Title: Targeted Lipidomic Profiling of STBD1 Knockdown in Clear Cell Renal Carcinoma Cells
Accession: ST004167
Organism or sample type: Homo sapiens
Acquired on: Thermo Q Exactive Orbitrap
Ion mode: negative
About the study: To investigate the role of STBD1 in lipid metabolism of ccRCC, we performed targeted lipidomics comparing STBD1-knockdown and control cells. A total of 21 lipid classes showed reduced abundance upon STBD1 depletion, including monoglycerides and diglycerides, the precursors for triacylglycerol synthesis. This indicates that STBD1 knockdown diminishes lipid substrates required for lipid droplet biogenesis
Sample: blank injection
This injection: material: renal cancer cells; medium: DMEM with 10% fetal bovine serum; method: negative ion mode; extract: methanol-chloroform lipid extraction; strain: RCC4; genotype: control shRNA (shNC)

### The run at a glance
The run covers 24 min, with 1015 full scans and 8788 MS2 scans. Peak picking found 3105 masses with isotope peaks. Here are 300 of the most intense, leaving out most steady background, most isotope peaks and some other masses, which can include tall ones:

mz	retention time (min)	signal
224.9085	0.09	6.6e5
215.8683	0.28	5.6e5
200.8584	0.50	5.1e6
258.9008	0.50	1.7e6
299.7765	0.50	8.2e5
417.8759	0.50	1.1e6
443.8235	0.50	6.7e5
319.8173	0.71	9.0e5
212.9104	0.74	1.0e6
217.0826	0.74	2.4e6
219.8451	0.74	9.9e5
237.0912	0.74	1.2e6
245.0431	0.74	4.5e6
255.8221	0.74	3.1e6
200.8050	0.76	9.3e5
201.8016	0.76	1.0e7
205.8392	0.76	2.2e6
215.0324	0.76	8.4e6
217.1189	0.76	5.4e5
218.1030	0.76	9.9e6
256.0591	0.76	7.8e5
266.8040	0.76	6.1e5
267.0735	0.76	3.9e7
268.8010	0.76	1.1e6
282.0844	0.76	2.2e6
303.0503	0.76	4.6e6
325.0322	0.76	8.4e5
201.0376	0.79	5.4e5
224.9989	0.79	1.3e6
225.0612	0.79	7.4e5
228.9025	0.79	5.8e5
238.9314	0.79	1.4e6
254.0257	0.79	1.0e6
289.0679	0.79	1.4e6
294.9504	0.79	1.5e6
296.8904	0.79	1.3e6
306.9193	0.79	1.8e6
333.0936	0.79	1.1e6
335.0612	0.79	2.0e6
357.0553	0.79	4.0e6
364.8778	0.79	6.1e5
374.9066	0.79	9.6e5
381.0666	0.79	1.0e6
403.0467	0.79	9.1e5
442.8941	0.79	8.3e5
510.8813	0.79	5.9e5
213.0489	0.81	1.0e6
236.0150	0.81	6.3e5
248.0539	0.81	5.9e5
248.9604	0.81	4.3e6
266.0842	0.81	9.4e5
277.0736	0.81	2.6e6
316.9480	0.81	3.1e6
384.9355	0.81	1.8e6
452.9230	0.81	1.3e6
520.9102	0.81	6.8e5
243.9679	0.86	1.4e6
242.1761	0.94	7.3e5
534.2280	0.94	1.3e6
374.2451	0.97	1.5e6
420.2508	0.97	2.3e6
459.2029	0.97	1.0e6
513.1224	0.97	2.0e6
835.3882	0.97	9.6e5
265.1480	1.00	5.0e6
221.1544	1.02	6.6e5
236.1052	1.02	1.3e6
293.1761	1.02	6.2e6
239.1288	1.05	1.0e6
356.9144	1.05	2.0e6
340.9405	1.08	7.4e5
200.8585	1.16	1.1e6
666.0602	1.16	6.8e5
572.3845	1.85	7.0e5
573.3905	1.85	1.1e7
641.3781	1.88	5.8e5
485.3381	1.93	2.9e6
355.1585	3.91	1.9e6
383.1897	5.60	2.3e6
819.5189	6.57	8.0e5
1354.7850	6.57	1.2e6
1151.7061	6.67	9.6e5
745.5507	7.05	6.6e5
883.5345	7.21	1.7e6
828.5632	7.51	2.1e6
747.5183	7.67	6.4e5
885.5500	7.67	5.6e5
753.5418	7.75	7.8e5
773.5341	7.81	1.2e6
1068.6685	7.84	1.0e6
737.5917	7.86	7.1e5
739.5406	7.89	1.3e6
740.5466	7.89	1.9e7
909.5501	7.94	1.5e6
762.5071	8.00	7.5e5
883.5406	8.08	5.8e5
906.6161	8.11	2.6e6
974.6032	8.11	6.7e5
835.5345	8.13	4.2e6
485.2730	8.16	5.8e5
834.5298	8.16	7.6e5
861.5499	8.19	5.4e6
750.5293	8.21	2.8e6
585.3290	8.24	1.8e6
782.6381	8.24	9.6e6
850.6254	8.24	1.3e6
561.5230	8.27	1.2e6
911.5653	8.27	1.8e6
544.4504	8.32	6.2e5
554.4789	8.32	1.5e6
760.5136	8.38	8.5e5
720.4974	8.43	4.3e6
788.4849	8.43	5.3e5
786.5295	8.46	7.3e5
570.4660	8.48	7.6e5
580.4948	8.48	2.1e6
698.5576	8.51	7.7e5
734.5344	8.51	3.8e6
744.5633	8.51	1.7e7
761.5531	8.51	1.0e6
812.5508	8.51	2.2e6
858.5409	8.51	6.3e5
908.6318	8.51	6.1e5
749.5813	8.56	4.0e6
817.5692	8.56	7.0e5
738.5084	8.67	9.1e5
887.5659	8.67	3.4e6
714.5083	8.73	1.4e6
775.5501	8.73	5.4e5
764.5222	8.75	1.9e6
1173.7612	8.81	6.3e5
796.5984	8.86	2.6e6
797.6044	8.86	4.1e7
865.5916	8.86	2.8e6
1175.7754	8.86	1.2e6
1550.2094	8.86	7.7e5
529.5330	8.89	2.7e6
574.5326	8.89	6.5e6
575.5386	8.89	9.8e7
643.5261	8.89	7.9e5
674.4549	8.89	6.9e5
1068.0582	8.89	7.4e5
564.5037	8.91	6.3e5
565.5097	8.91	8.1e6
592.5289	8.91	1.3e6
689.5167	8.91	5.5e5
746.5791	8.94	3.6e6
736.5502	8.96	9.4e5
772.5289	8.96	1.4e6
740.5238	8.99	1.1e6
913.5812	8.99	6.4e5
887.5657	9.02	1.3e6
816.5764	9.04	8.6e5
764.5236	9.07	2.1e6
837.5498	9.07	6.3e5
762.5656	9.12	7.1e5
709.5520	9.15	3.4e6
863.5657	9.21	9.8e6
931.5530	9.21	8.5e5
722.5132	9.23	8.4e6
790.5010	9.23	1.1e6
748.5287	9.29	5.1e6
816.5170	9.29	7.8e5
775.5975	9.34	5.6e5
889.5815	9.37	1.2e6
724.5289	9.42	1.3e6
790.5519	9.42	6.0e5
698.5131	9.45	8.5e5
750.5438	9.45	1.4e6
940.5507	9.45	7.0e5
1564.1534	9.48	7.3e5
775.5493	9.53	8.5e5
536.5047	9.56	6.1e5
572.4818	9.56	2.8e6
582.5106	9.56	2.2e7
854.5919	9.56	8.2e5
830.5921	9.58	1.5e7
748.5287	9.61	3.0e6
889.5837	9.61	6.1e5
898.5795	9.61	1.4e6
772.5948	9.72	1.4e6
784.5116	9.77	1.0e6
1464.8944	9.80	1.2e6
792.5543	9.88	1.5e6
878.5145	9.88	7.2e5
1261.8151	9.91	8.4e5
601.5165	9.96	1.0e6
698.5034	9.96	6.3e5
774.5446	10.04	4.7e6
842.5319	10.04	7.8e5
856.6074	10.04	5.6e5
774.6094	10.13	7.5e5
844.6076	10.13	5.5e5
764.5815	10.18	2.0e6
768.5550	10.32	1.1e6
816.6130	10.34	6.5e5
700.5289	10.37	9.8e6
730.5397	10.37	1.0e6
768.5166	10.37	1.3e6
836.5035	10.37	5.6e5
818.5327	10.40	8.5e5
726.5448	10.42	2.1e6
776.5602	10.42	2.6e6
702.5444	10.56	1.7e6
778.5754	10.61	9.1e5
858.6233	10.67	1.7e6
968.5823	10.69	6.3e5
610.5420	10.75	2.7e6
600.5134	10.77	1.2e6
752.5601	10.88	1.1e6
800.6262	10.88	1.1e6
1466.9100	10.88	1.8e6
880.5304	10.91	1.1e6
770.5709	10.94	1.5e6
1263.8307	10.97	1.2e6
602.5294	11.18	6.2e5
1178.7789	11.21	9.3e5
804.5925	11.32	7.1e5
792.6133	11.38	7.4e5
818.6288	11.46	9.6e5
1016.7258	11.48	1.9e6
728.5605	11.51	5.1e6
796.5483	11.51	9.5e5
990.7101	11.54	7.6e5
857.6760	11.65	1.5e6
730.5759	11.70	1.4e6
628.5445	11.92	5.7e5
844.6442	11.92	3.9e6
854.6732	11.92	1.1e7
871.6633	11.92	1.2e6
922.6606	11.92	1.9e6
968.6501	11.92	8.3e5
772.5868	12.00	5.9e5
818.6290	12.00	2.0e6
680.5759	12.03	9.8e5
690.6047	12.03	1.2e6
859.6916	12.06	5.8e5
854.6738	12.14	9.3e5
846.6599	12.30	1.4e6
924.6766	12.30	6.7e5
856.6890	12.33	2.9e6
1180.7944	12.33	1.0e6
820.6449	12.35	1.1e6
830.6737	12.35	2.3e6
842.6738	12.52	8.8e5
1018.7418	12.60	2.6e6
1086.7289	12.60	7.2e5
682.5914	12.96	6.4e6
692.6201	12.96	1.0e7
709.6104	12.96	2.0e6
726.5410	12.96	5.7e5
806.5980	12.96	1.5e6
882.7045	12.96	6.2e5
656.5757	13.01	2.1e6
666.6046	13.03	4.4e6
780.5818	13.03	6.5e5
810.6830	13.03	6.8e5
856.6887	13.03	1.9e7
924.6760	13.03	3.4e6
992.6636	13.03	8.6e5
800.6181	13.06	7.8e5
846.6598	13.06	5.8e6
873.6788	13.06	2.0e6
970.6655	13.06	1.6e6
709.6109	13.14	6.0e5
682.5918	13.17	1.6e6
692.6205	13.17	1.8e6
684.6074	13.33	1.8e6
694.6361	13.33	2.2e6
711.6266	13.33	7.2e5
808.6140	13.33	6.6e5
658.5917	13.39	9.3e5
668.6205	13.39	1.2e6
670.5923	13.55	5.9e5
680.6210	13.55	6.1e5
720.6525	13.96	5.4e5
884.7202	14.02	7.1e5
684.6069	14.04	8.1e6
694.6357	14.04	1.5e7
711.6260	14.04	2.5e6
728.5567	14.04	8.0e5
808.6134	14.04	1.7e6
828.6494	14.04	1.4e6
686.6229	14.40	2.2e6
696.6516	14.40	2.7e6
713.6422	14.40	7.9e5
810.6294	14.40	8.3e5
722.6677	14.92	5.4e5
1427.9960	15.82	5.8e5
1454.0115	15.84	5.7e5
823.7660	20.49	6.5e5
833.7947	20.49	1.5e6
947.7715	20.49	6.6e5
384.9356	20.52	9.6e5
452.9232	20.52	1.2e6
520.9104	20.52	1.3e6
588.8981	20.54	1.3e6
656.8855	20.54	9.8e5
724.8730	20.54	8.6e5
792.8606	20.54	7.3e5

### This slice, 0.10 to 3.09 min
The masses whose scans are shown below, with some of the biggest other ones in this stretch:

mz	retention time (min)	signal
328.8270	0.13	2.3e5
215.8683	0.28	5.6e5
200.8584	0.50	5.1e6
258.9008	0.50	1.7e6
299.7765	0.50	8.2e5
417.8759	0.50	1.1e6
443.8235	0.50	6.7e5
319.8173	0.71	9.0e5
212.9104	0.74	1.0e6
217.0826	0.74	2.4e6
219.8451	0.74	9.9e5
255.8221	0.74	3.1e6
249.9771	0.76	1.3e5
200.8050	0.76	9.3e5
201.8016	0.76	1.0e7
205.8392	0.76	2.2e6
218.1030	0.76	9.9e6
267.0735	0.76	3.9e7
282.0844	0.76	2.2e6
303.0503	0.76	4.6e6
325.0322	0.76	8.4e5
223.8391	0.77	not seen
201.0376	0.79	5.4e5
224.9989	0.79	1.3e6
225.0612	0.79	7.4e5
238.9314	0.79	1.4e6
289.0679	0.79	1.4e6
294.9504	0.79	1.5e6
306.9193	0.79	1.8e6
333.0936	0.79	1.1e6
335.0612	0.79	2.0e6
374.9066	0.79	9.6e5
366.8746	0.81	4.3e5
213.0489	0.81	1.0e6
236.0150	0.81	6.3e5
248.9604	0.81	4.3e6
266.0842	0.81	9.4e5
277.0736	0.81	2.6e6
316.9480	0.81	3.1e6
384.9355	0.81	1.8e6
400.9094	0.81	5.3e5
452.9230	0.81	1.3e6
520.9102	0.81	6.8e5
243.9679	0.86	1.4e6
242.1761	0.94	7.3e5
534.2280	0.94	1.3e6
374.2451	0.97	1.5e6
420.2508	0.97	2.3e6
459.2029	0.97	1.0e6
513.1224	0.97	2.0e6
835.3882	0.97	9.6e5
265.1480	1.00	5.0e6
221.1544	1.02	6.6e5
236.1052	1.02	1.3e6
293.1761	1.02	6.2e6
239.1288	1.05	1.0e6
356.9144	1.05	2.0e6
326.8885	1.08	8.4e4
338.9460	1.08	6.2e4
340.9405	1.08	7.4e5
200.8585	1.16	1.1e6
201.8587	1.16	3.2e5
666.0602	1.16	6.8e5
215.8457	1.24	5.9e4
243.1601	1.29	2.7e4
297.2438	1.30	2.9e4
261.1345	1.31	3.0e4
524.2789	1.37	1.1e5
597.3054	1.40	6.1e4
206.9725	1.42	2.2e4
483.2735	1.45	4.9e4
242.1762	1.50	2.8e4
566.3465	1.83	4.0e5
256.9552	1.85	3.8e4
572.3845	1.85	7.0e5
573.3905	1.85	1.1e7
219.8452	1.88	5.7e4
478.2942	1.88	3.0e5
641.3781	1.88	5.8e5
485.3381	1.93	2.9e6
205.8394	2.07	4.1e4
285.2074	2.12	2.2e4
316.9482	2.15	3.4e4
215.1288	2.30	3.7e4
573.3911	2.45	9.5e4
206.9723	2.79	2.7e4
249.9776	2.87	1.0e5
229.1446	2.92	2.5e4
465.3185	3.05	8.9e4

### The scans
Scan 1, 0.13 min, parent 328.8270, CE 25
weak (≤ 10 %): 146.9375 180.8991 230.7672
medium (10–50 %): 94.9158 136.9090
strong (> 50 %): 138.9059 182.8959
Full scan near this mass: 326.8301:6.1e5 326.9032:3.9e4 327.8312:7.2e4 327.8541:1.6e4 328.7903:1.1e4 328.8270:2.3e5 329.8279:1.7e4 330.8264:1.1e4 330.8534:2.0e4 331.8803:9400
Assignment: Likely inorganic or metal-containing ion. Estimated probability 0.80.

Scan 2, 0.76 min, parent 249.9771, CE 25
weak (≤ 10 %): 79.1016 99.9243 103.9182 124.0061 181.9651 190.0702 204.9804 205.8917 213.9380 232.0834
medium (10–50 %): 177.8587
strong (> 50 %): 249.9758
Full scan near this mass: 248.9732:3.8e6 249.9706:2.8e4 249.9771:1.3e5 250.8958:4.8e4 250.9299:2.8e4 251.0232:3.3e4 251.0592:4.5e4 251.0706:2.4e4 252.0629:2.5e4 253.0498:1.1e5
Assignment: Likely inorganic or metal-containing ion. Estimated probability 0.65.

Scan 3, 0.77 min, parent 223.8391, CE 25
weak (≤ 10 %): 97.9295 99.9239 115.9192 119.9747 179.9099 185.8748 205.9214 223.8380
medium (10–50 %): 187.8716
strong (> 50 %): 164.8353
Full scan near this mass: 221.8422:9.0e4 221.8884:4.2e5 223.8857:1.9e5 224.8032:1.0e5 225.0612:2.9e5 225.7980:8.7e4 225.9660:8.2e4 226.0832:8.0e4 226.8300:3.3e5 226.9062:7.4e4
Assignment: Likely inorganic or metal-containing ion. Estimated probability 0.65.

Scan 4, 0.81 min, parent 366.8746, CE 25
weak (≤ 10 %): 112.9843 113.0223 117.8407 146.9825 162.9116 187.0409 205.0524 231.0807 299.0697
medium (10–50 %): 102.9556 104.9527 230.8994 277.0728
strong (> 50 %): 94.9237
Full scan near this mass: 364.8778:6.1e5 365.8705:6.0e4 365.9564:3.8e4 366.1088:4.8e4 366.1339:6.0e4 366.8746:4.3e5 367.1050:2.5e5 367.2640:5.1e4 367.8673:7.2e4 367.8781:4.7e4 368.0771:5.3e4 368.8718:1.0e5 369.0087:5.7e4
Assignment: Likely inorganic or metal-containing ion. Estimated probability 0.80.

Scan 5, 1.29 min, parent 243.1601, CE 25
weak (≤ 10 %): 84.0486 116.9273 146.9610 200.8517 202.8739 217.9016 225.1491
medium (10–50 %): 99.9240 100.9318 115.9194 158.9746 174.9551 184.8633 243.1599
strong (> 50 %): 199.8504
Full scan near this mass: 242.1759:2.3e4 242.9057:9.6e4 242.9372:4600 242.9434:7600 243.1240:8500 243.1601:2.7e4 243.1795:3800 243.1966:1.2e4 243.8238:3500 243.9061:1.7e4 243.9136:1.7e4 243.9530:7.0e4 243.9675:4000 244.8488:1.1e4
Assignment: Likely inorganic or metal-containing ion. Estimated probability 0.80. The spectrum may be mixed.

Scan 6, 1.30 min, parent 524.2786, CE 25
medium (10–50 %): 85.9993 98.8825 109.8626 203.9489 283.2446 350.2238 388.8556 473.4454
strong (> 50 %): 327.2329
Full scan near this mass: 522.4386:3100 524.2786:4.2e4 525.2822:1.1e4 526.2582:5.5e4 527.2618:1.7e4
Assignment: Tentatively the lipid LPE 22:6 (C27H44NO7P, [M-H]-).

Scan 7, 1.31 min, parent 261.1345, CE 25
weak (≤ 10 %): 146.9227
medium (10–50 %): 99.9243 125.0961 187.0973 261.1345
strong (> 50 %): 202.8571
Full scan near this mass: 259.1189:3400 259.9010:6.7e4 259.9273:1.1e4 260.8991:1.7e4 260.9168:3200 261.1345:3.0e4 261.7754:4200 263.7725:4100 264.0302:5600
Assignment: Tentative composition C12H21O6-. Much of the strong signal is not assigned to this ion.

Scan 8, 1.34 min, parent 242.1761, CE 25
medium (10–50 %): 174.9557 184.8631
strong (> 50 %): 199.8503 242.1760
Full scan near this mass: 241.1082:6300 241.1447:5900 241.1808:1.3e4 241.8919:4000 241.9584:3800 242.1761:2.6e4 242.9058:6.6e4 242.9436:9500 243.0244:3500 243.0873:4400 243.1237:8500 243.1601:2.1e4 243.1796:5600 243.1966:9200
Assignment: Likely inorganic or metal-containing ion. Estimated probability 0.80.

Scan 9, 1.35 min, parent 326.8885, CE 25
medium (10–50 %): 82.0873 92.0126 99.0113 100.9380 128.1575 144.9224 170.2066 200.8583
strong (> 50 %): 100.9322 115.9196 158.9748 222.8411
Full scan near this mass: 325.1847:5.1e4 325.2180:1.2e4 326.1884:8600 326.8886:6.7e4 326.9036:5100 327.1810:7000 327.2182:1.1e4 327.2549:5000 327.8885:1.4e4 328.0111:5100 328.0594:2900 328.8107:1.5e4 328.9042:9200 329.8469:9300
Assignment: Likely inorganic or metal-containing ion. Estimated probability 0.80.

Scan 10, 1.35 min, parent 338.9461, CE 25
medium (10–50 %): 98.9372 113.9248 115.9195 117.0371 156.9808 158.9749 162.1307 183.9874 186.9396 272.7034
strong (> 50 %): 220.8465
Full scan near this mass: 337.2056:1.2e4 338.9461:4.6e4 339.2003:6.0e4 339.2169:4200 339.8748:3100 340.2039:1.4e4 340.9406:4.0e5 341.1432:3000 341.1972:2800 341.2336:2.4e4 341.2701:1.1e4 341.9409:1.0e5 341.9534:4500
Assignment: Likely inorganic or metal-containing ion. Estimated probability 0.80. The spectrum may be mixed.

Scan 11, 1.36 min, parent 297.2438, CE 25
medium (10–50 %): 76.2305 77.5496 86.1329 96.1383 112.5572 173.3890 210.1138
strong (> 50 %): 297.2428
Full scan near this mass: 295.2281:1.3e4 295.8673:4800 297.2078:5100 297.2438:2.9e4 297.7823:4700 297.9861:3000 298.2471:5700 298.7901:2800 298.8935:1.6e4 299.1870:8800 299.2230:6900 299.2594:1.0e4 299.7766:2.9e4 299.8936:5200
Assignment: Tentative composition C18H33O3-. This scan alone may not settle the call.

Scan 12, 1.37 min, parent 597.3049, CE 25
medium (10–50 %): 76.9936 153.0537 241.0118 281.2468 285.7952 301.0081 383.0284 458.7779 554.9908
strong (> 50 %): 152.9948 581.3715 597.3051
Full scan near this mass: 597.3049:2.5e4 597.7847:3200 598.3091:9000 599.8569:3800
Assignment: Tentative composition C27H50O12P-.

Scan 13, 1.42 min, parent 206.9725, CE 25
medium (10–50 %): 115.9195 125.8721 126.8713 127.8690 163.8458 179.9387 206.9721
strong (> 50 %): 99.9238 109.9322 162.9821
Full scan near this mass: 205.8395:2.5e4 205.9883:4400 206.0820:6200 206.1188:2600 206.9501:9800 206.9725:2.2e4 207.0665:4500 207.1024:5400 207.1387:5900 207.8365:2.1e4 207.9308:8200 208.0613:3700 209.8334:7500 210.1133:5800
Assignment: Likely inorganic or metal-containing ion. Estimated probability 0.80. The spectrum may be mixed.

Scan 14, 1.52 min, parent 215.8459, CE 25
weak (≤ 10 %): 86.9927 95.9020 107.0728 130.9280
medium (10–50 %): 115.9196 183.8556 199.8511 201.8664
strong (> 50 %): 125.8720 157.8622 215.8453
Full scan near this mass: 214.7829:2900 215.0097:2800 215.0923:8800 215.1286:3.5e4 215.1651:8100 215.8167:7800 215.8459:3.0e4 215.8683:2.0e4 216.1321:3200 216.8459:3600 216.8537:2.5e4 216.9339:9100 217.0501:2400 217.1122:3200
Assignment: Likely inorganic or metal-containing ion. Estimated probability 0.80. The spectrum may be mixed.

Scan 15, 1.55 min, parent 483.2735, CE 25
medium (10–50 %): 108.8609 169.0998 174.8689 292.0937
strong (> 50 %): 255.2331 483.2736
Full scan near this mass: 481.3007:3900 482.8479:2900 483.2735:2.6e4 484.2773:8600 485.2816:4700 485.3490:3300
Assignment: Likely the lipid LPG 16:0 (C22H45O9P, [M-H]-). This scan alone may not settle the call. Estimated probability 0.77.
Annotated peaks: 483.2736: C22H44O9P- precursor; 255.2331: C16H31O2-; 169.0998: C6H18O3P-

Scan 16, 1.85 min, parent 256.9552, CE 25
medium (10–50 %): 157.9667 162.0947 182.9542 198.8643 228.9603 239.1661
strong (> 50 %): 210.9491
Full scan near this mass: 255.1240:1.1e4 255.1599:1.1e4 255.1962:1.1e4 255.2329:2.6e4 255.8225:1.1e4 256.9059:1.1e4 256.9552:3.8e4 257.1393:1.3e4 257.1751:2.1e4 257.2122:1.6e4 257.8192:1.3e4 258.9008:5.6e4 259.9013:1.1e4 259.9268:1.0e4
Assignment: Likely inorganic or metal-containing ion. Estimated probability 0.80. The spectrum may be mixed.

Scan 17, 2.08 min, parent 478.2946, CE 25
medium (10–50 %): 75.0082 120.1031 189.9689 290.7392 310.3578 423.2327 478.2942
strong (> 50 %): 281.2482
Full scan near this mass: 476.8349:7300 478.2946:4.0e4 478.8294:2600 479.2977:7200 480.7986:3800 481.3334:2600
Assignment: Tentatively the lipid LPE 18:1 (C23H46NO7P, [M-H]-). This scan alone may not settle the call. Estimated probability 0.52.
Annotated peaks: 478.2942: C23H45NO7P- precursor; 281.2482: C18H33O2- (C5H12NO5P lost); 120.1031: C5H14NO2-; 75.0082: C2H3O3-

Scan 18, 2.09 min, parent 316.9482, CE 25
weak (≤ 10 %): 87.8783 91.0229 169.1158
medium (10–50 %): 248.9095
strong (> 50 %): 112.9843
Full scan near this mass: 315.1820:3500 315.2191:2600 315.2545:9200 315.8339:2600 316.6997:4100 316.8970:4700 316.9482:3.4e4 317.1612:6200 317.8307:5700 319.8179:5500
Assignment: Likely inorganic or metal-containing ion. Estimated probability 0.65.

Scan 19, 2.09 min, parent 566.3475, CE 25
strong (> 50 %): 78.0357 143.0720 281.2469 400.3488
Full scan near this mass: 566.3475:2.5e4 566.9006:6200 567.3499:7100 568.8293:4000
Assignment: The ion is C27H53NO9P-. This scan alone may not settle the call.

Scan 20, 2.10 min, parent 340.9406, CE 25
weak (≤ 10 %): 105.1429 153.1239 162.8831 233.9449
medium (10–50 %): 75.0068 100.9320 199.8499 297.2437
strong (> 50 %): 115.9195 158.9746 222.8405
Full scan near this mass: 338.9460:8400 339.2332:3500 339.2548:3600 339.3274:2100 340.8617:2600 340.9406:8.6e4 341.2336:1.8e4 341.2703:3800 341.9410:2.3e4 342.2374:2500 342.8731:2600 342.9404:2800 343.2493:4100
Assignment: Likely inorganic or metal-containing ion. Estimated probability 0.80.

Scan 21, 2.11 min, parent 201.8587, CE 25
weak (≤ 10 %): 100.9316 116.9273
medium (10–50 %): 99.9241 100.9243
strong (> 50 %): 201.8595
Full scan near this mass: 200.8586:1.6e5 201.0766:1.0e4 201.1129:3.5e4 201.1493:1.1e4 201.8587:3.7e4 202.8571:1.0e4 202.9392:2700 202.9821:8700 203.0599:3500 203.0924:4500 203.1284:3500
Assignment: Likely inorganic or metal-containing ion. Estimated probability 0.80.

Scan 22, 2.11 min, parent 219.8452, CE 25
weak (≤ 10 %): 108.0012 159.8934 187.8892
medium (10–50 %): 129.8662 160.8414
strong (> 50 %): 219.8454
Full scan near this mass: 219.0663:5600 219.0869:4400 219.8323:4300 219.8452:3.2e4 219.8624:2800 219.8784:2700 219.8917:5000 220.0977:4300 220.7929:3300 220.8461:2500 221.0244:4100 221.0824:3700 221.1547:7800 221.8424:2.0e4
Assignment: Likely inorganic or metal-containing ion. Estimated probability 0.80.

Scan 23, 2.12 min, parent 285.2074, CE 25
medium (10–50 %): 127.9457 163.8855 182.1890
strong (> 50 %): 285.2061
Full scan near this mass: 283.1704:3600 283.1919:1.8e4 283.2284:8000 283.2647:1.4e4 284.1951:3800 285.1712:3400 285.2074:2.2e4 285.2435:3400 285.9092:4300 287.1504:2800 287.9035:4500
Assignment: Tentative composition C16H29O4-.

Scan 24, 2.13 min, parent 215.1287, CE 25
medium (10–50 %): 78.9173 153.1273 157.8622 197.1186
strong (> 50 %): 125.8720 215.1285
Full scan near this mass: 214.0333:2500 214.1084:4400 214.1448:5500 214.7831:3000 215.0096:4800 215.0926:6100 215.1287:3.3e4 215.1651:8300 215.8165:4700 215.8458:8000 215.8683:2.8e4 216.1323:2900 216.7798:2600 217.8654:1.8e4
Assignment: Tentative composition C11H19O4-. Another ion of the same compound would help confirm this.

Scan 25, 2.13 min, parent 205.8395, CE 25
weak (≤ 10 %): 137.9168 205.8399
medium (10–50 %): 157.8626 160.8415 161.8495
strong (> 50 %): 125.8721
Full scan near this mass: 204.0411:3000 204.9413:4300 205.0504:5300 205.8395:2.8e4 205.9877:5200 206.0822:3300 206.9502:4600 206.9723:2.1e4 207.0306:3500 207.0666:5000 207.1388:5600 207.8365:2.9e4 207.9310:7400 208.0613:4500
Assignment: Likely inorganic or metal-containing ion. Estimated probability 0.80.

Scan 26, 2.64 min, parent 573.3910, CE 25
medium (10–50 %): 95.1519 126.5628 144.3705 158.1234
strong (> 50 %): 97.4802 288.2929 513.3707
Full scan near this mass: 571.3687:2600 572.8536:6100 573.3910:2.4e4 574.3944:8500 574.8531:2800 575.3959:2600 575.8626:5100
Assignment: Tentative composition C33H53N2O6-. Much of the strong signal is not assigned to this ion.

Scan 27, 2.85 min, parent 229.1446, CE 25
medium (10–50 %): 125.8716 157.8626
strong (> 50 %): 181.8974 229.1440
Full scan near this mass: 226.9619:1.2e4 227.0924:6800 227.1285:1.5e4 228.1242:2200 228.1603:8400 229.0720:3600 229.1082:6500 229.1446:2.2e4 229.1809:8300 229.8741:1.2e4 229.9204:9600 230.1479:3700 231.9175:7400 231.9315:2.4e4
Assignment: The ion is C12H21O4-. This scan alone may not settle the call.

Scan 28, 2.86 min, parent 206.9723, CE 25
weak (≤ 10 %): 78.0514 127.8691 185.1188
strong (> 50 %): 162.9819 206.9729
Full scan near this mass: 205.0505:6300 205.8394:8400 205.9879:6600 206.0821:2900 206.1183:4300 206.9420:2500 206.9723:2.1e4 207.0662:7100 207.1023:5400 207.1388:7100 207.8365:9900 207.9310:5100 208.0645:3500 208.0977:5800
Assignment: Likely inorganic or metal-containing ion. Estimated probability 0.65. The spectrum may be mixed.

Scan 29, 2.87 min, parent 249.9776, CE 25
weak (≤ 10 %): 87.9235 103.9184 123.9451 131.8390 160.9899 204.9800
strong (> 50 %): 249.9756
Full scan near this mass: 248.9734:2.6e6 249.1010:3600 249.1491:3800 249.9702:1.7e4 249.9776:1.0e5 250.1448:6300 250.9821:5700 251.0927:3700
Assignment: Likely inorganic or metal-containing ion. Estimated probability 0.80.

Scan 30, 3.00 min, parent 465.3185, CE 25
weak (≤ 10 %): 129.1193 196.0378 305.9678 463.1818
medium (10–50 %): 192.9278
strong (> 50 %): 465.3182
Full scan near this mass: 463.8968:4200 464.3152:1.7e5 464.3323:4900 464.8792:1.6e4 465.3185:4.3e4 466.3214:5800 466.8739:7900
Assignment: The ion is C23H47NO6P-. The selected precursor is its M+1 isotope peak.

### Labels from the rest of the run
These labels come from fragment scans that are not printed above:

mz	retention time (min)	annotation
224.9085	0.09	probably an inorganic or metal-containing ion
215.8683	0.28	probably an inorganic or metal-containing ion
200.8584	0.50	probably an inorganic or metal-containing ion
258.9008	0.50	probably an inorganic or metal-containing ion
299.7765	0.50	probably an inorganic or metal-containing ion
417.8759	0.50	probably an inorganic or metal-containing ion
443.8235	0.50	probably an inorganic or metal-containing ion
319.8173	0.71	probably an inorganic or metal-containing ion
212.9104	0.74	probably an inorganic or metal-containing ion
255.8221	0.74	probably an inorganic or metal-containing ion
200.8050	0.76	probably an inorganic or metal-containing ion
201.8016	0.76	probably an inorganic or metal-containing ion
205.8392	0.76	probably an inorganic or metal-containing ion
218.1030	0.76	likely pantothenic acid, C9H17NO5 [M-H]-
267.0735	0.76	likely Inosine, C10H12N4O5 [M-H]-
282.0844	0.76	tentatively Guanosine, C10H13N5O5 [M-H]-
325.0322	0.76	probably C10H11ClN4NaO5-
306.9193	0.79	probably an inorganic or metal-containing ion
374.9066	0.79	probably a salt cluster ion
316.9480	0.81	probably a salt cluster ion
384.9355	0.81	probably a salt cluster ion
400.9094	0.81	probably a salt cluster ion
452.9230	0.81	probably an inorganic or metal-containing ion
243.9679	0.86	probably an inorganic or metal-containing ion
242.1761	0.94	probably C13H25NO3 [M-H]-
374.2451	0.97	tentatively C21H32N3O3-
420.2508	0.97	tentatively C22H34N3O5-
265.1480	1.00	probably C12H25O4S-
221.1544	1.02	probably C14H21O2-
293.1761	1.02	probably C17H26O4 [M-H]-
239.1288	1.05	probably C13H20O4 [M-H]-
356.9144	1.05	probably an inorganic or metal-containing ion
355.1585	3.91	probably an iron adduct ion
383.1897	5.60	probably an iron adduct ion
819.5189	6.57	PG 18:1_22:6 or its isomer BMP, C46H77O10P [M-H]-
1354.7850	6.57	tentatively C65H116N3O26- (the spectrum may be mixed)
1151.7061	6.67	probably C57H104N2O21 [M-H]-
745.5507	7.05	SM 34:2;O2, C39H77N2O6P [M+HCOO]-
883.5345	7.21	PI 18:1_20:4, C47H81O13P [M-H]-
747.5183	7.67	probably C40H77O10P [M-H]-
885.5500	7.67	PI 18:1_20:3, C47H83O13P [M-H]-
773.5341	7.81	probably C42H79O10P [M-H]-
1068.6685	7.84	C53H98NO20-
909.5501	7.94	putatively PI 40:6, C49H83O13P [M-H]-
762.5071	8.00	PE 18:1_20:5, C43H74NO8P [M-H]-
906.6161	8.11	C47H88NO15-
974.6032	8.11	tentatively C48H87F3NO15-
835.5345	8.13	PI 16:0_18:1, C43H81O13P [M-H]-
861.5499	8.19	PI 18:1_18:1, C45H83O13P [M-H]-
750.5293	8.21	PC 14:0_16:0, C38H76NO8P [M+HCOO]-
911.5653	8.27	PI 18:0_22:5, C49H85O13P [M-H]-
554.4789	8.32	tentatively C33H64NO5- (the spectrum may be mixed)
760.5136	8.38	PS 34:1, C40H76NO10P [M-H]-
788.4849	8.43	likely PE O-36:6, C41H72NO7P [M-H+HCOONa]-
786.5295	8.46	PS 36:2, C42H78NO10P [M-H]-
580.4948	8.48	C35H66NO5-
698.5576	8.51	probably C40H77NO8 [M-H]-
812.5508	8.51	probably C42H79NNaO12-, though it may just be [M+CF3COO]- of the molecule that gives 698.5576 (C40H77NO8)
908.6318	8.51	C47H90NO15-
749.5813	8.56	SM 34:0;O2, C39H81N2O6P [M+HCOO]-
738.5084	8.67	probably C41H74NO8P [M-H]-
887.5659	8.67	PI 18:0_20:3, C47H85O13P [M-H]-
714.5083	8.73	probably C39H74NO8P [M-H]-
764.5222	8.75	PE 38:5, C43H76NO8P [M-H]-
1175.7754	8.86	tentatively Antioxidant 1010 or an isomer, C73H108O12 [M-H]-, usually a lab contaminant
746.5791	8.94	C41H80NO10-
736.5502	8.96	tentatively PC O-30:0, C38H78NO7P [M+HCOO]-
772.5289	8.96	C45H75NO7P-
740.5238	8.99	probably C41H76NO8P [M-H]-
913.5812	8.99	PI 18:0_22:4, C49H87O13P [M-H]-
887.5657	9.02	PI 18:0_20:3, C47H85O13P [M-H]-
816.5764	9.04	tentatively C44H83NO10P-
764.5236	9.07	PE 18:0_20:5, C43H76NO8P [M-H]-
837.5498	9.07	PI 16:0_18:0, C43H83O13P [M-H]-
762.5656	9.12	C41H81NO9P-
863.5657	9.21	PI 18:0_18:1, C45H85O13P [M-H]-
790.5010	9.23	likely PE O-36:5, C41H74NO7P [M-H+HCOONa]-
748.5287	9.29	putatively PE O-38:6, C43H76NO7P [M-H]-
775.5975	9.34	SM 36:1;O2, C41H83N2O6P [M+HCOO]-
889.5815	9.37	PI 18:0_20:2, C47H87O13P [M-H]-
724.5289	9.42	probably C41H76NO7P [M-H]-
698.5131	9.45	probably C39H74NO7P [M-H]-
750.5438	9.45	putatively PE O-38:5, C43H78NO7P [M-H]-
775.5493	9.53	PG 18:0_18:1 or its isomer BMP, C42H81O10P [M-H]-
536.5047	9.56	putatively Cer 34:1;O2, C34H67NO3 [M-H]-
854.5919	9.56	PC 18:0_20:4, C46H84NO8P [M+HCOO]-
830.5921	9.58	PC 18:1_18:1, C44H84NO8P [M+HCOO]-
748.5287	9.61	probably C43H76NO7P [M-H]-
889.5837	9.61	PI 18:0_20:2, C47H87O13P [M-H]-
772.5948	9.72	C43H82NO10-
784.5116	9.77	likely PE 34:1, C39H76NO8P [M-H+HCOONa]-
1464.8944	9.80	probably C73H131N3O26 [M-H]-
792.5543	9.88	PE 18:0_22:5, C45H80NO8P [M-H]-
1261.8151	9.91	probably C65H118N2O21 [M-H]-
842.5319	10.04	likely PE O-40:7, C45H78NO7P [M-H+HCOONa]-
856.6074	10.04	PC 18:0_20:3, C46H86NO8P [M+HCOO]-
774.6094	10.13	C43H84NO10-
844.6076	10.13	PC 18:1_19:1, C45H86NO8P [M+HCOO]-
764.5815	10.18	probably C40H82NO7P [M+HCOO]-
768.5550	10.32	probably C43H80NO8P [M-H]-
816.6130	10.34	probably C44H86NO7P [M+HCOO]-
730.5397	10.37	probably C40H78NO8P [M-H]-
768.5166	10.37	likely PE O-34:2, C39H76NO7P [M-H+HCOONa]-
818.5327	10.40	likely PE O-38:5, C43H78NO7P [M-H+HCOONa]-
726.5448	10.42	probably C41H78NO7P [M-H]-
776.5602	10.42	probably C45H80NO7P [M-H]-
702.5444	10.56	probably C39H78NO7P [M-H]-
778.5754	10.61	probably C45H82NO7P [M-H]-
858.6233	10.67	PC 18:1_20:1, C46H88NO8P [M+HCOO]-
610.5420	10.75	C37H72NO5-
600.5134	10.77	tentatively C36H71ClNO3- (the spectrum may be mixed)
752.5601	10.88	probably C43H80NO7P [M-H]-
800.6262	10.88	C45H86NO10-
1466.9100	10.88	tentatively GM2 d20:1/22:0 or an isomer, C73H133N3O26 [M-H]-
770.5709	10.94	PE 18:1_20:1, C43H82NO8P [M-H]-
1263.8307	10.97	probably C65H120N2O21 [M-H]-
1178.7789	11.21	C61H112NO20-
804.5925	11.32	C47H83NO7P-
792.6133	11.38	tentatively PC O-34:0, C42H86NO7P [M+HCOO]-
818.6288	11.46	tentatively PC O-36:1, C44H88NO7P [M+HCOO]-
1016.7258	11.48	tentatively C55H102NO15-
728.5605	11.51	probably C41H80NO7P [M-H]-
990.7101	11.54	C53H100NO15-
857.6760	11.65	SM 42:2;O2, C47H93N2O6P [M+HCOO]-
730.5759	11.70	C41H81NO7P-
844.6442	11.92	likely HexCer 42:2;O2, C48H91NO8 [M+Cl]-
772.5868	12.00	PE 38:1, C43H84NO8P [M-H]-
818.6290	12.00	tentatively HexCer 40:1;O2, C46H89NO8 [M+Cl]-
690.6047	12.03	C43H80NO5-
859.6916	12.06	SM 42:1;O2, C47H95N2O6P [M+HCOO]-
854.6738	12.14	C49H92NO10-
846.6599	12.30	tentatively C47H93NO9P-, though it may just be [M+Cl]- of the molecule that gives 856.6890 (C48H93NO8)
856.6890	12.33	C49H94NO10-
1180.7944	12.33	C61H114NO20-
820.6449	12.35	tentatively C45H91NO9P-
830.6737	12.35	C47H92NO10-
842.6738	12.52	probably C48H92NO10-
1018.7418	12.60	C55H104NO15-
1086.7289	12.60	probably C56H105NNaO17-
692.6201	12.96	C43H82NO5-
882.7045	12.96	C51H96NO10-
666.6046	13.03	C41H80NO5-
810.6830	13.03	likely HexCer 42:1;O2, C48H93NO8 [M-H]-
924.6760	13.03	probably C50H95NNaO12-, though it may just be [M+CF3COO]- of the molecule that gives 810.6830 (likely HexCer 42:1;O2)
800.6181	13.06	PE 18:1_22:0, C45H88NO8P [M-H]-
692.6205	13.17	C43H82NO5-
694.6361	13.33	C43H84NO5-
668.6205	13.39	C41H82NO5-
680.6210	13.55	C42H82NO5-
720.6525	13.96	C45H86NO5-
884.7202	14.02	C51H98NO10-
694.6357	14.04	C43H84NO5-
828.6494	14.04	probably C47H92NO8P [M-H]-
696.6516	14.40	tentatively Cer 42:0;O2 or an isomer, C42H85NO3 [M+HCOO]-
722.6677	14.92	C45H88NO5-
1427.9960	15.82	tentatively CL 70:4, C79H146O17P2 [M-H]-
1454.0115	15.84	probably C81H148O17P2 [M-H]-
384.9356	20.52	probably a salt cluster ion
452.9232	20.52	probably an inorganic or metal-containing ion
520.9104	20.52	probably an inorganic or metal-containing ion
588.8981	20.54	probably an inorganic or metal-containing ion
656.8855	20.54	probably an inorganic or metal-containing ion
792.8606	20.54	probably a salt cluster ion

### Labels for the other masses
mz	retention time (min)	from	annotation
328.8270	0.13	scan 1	probably an inorganic or metal-containing ion
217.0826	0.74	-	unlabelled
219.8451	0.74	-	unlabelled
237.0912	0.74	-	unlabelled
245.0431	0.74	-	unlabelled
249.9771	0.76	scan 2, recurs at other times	probably an inorganic or metal-containing ion (perhaps background, or a peak's tail)
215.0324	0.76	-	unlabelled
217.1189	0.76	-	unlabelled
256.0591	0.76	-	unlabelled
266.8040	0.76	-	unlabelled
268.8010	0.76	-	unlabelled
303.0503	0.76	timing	probably [M+Cl]- of the molecule that gives 267.0735 (likely Inosine)
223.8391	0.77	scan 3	probably an inorganic or metal-containing ion (not in the survey scan, so doubtful)
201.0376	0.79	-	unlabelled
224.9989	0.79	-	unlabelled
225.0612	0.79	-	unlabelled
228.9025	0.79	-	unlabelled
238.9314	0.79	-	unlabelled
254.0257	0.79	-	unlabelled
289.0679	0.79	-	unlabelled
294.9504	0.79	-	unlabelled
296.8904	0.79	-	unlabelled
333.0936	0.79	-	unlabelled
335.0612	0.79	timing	probably [M-H+HCOONa]- of the molecule that gives 267.0735 (likely Inosine)
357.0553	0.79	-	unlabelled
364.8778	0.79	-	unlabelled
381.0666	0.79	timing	probably [M+CF3COO]- of the molecule that gives 267.0735 (likely Inosine)
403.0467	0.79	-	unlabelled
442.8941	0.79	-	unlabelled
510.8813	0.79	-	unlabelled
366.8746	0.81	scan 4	probably an inorganic or metal-containing ion
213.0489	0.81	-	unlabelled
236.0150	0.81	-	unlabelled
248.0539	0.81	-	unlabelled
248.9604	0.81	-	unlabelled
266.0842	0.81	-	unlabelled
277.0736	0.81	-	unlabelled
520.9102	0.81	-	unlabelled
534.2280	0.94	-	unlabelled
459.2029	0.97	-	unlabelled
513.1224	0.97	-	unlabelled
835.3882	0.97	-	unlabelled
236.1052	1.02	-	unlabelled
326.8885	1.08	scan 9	probably an inorganic or metal-containing ion
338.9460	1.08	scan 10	probably an inorganic or metal-containing ion
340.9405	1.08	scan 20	probably an inorganic or metal-containing ion
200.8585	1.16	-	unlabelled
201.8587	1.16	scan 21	probably an inorganic or metal-containing ion
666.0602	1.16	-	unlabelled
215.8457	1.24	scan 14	probably an inorganic or metal-containing ion
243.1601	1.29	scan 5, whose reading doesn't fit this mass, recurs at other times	unlabelled (perhaps background, or a peak's tail)
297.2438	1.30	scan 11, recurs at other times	tentatively C18H33O3- (perhaps background, or a peak's tail)
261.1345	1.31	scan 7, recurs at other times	tentatively C12H21O6- (the spectrum may be mixed) (perhaps background, or a peak's tail)
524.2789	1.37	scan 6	tentatively LPE 22:6, C27H44NO7P [M-H]-
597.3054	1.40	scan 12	tentatively C27H50O12P-
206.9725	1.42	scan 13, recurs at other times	probably an inorganic or metal-containing ion (perhaps background, or a peak's tail)
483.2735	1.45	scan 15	likely LPG 16:0, C22H45O9P [M-H]-
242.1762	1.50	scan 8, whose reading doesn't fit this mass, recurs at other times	unlabelled (perhaps background, or a peak's tail)
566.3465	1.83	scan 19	probably C27H53NO9P-
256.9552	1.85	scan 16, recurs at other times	probably an inorganic or metal-containing ion (perhaps background, or a peak's tail)
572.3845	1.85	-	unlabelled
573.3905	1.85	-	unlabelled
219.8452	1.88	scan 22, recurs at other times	probably an inorganic or metal-containing ion (perhaps background, or a peak's tail)
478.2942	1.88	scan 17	tentatively LPE 18:1, C23H46NO7P [M-H]-
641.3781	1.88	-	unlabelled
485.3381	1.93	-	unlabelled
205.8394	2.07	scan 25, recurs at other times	probably an inorganic or metal-containing ion (perhaps background, or a peak's tail)
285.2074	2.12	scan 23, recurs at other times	tentatively C16H29O4- (perhaps background, or a peak's tail)
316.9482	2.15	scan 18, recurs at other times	probably an inorganic or metal-containing ion (perhaps background, or a peak's tail)
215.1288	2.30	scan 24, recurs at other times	tentatively C11H19O4- (perhaps background, or a peak's tail)
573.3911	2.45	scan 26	tentatively C33H53N2O6- (the spectrum may be mixed)
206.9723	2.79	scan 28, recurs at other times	probably an inorganic or metal-containing ion (perhaps background, or a peak's tail)
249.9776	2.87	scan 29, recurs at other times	probably an inorganic or metal-containing ion (perhaps background, or a peak's tail)
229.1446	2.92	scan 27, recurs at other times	probably C12H21O4- (perhaps background, or a peak's tail)
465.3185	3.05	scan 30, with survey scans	probably an isotope peak of 464.3152
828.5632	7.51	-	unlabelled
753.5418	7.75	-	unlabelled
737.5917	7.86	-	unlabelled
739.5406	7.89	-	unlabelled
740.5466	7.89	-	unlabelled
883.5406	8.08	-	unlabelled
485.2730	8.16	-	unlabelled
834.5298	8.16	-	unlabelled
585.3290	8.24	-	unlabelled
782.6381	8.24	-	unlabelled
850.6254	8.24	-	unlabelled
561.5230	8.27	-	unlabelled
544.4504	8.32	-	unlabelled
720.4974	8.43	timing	probably [M-H]- of the molecule that gives 788.4849 (likely PE O-36:6)
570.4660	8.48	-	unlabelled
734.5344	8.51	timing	probably [M+Cl]- of the molecule that gives 698.5576 (C40H77NO8)
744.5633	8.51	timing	probably [M+HCOO]- of the molecule that gives 698.5576 (C40H77NO8)
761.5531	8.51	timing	probably [M+NO3]- of the molecule that gives 698.5576 (C40H77NO8)
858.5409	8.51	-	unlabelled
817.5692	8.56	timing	probably [M+HCOO+HCOONa]- of the molecule that gives 749.5813 (SM 34:0;O2)
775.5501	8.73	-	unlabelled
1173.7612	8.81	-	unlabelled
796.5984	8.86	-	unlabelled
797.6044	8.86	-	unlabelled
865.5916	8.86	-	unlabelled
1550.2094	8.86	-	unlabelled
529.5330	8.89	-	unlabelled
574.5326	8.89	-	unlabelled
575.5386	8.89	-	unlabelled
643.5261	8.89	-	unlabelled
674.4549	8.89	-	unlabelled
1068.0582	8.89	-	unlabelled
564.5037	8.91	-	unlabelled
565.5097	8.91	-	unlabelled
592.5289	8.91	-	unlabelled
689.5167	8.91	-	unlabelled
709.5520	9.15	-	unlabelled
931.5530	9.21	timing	probably [M-H+HCOONa]- of the molecule that gives 863.5657 (PI 18:0_18:1)
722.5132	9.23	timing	probably [M-H]- of the molecule that gives 790.5010 (likely PE O-36:5)
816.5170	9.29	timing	probably [M-H+HCOONa]- of the molecule that gives 748.5287 (putatively PE O-38:6)
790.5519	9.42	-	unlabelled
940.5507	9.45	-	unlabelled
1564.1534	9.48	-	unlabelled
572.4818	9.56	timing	probably [M+Cl]- of the molecule that gives 536.5047 (putatively Cer 34:1;O2)
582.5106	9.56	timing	probably [M+HCOO]- of the molecule that gives 536.5047 (putatively Cer 34:1;O2)
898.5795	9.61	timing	probably [M+HCOO+HCOONa]- of the molecule that gives 830.5921 (PC 18:1_18:1)
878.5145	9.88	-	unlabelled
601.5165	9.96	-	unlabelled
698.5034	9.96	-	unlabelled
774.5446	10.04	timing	probably [M-H]- of the molecule that gives 842.5319 (likely PE O-40:7)
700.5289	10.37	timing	probably [M-H]- of the molecule that gives 768.5166 (likely PE O-34:2)
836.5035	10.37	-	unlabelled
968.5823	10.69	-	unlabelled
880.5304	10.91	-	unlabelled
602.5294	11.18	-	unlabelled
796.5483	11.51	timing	probably [M-H+HCOONa]- of the molecule that gives 728.5605 (C41H80NO7P)
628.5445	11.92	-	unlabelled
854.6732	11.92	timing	probably [M+HCOO]- of the molecule that gives 844.6442 (likely HexCer 42:2;O2)
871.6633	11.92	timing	probably [M+NO3]- of the molecule that gives 844.6442 (likely HexCer 42:2;O2)
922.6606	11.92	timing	probably [M+CF3COO]- of the molecule that gives 844.6442 (likely HexCer 42:2;O2)
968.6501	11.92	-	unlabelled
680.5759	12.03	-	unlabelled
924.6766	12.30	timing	probably [M+HCOO+HCOONa]- of the molecule that gives 856.6890 (C48H93NO8)
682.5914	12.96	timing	probably [M+Cl]- of the molecule that gives 692.6201 (C42H81NO3)
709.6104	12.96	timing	probably [M+NO3]- of the molecule that gives 692.6201 (C42H81NO3)
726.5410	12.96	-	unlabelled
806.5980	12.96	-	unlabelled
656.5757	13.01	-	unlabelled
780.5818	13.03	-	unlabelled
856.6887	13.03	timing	probably [M+HCOO]- of the molecule that gives 810.6830 (likely HexCer 42:1;O2)
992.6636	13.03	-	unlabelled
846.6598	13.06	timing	probably [M+Cl]- of the molecule that gives 810.6830 (likely HexCer 42:1;O2)
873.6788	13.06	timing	probably [M+NO3]- of the molecule that gives 810.6830 (likely HexCer 42:1;O2)
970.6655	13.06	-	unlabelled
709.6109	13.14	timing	probably [M+NO3]- of the molecule that gives 692.6205 (C42H81NO3)
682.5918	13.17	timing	probably [M+Cl]- of the molecule that gives 692.6205 (C42H81NO3)
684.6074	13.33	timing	probably [M+Cl]- of the molecule that gives 694.6361 (C42H83NO3)
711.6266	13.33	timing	probably [M+NO3]- of the molecule that gives 694.6361 (C42H83NO3)
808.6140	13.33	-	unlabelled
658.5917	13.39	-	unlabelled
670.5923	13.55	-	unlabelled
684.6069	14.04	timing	probably [M+Cl]- of the molecule that gives 694.6357 (C42H83NO3)
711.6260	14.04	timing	probably [M+NO3]- of the molecule that gives 694.6357 (C42H83NO3)
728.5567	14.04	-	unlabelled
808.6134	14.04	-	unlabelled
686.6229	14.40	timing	probably [M+Cl]- of the molecule that gives 696.6516 (tentatively Cer 42:0;O2 or an isomer)
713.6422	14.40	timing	probably [M+NO3]- of the molecule that gives 696.6516 (tentatively Cer 42:0;O2 or an isomer)
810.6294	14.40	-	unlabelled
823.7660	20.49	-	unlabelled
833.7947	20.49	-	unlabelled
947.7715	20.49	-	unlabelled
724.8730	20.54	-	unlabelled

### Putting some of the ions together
- At 0.76 min, 4 masses probably come from one molecule, likely Inosine (C10H12N4O5): 267.0735 [M-H]-, 303.0503 [M+Cl]-, 335.0612 [M-H+HCOONa]- and 381.0666 [M+CF3COO]-.
- At 8.43 min, 2 masses probably come from one molecule, likely PE O-36:6 (C41H72NO7P): 788.4849 [M-H+HCOONa]- and 720.4974 [M-H]-.
- At 8.51 min, 4 masses probably come from one molecule, C40H77NO8: 698.5576 [M-H]-, 744.5633 [M+HCOO]-, 734.5344 [M+Cl]- and 761.5531 [M+NO3]-.
- At 8.56 min, 2 masses probably come from one molecule, SM 34:0;O2 (C39H81N2O6P): 749.5813 [M+HCOO]- and 817.5692 [M+HCOO+HCOONa]-.
- At 9.21 min, 2 masses probably come from one molecule, PI 18:0_18:1 (C45H85O13P): 863.5657 [M-H]- and 931.5530 [M-H+HCOONa]-.
- At 9.23 min, 2 masses probably come from one molecule, likely PE O-36:5 (C41H74NO7P): 790.5010 [M-H+HCOONa]- and 722.5132 [M-H]-.
- At 9.29 min, 2 masses probably come from one molecule, putatively PE O-38:6 (C43H76NO7P): 748.5287 [M-H]- and 816.5170 [M-H+HCOONa]-.
- At 9.56 min, 3 masses probably come from one molecule, putatively Cer 34:1;O2 (C34H67NO3): 536.5047 [M-H]-, 582.5106 [M+HCOO]- and 572.4818 [M+Cl]-.
- At 9.58 min, 2 masses probably come from one molecule, PC 18:1_18:1 (C44H84NO8P): 830.5921 [M+HCOO]- and 898.5795 [M+HCOO+HCOONa]-.
- At 10.04 min, 2 masses probably come from one molecule, likely PE O-40:7 (C45H78NO7P): 842.5319 [M-H+HCOONa]- and 774.5446 [M-H]-.
- At 10.37 min, 2 masses probably come from one molecule, likely PE O-34:2 (C39H76NO7P): 768.5166 [M-H+HCOONa]- and 700.5289 [M-H]-.
- At 11.51 min, 2 masses probably come from one molecule, C41H80NO7P: 728.5605 [M-H]- and 796.5483 [M-H+HCOONa]-.
- At 11.92 min, 4 masses probably come from one molecule, likely HexCer 42:2;O2 (C48H91NO8): 844.6442 [M+Cl]-, 854.6732 [M+HCOO]-, 871.6633 [M+NO3]- and 922.6606 [M+CF3COO]-.
- At 12.33 min, 2 masses probably come from one molecule, C48H93NO8: 856.6890 [M+HCOO]- and 924.6766 [M+HCOO+HCOONa]-.
- At 12.96 min, 3 masses probably come from one molecule, C42H81NO3: 692.6201 [M+HCOO]-, 682.5914 [M+Cl]- and 709.6104 [M+NO3]-.
- At 13.03 min, 4 masses probably come from one molecule, likely HexCer 42:1;O2 (C48H93NO8): 810.6830 [M-H]-, 856.6887 [M+HCOO]-, 846.6598 [M+Cl]- and 873.6788 [M+NO3]-.
- At 13.17 min, 3 masses probably come from one molecule, C42H81NO3: 692.6205 [M+HCOO]-, 682.5918 [M+Cl]- and 709.6109 [M+NO3]-.
- At 13.33 min, 3 masses probably come from one molecule, C42H83NO3: 694.6361 [M+HCOO]-, 684.6074 [M+Cl]- and 711.6266 [M+NO3]-.
- At 14.04 min, 3 masses probably come from one molecule, C42H83NO3: 694.6357 [M+HCOO]-, 684.6069 [M+Cl]- and 711.6260 [M+NO3]-.
- At 14.40 min, 3 masses probably come from one molecule, tentatively Cer 42:0;O2 or an isomer (C42H85NO3): 696.6516 [M+HCOO]-, 686.6229 [M+Cl]- and 713.6422 [M+NO3]-.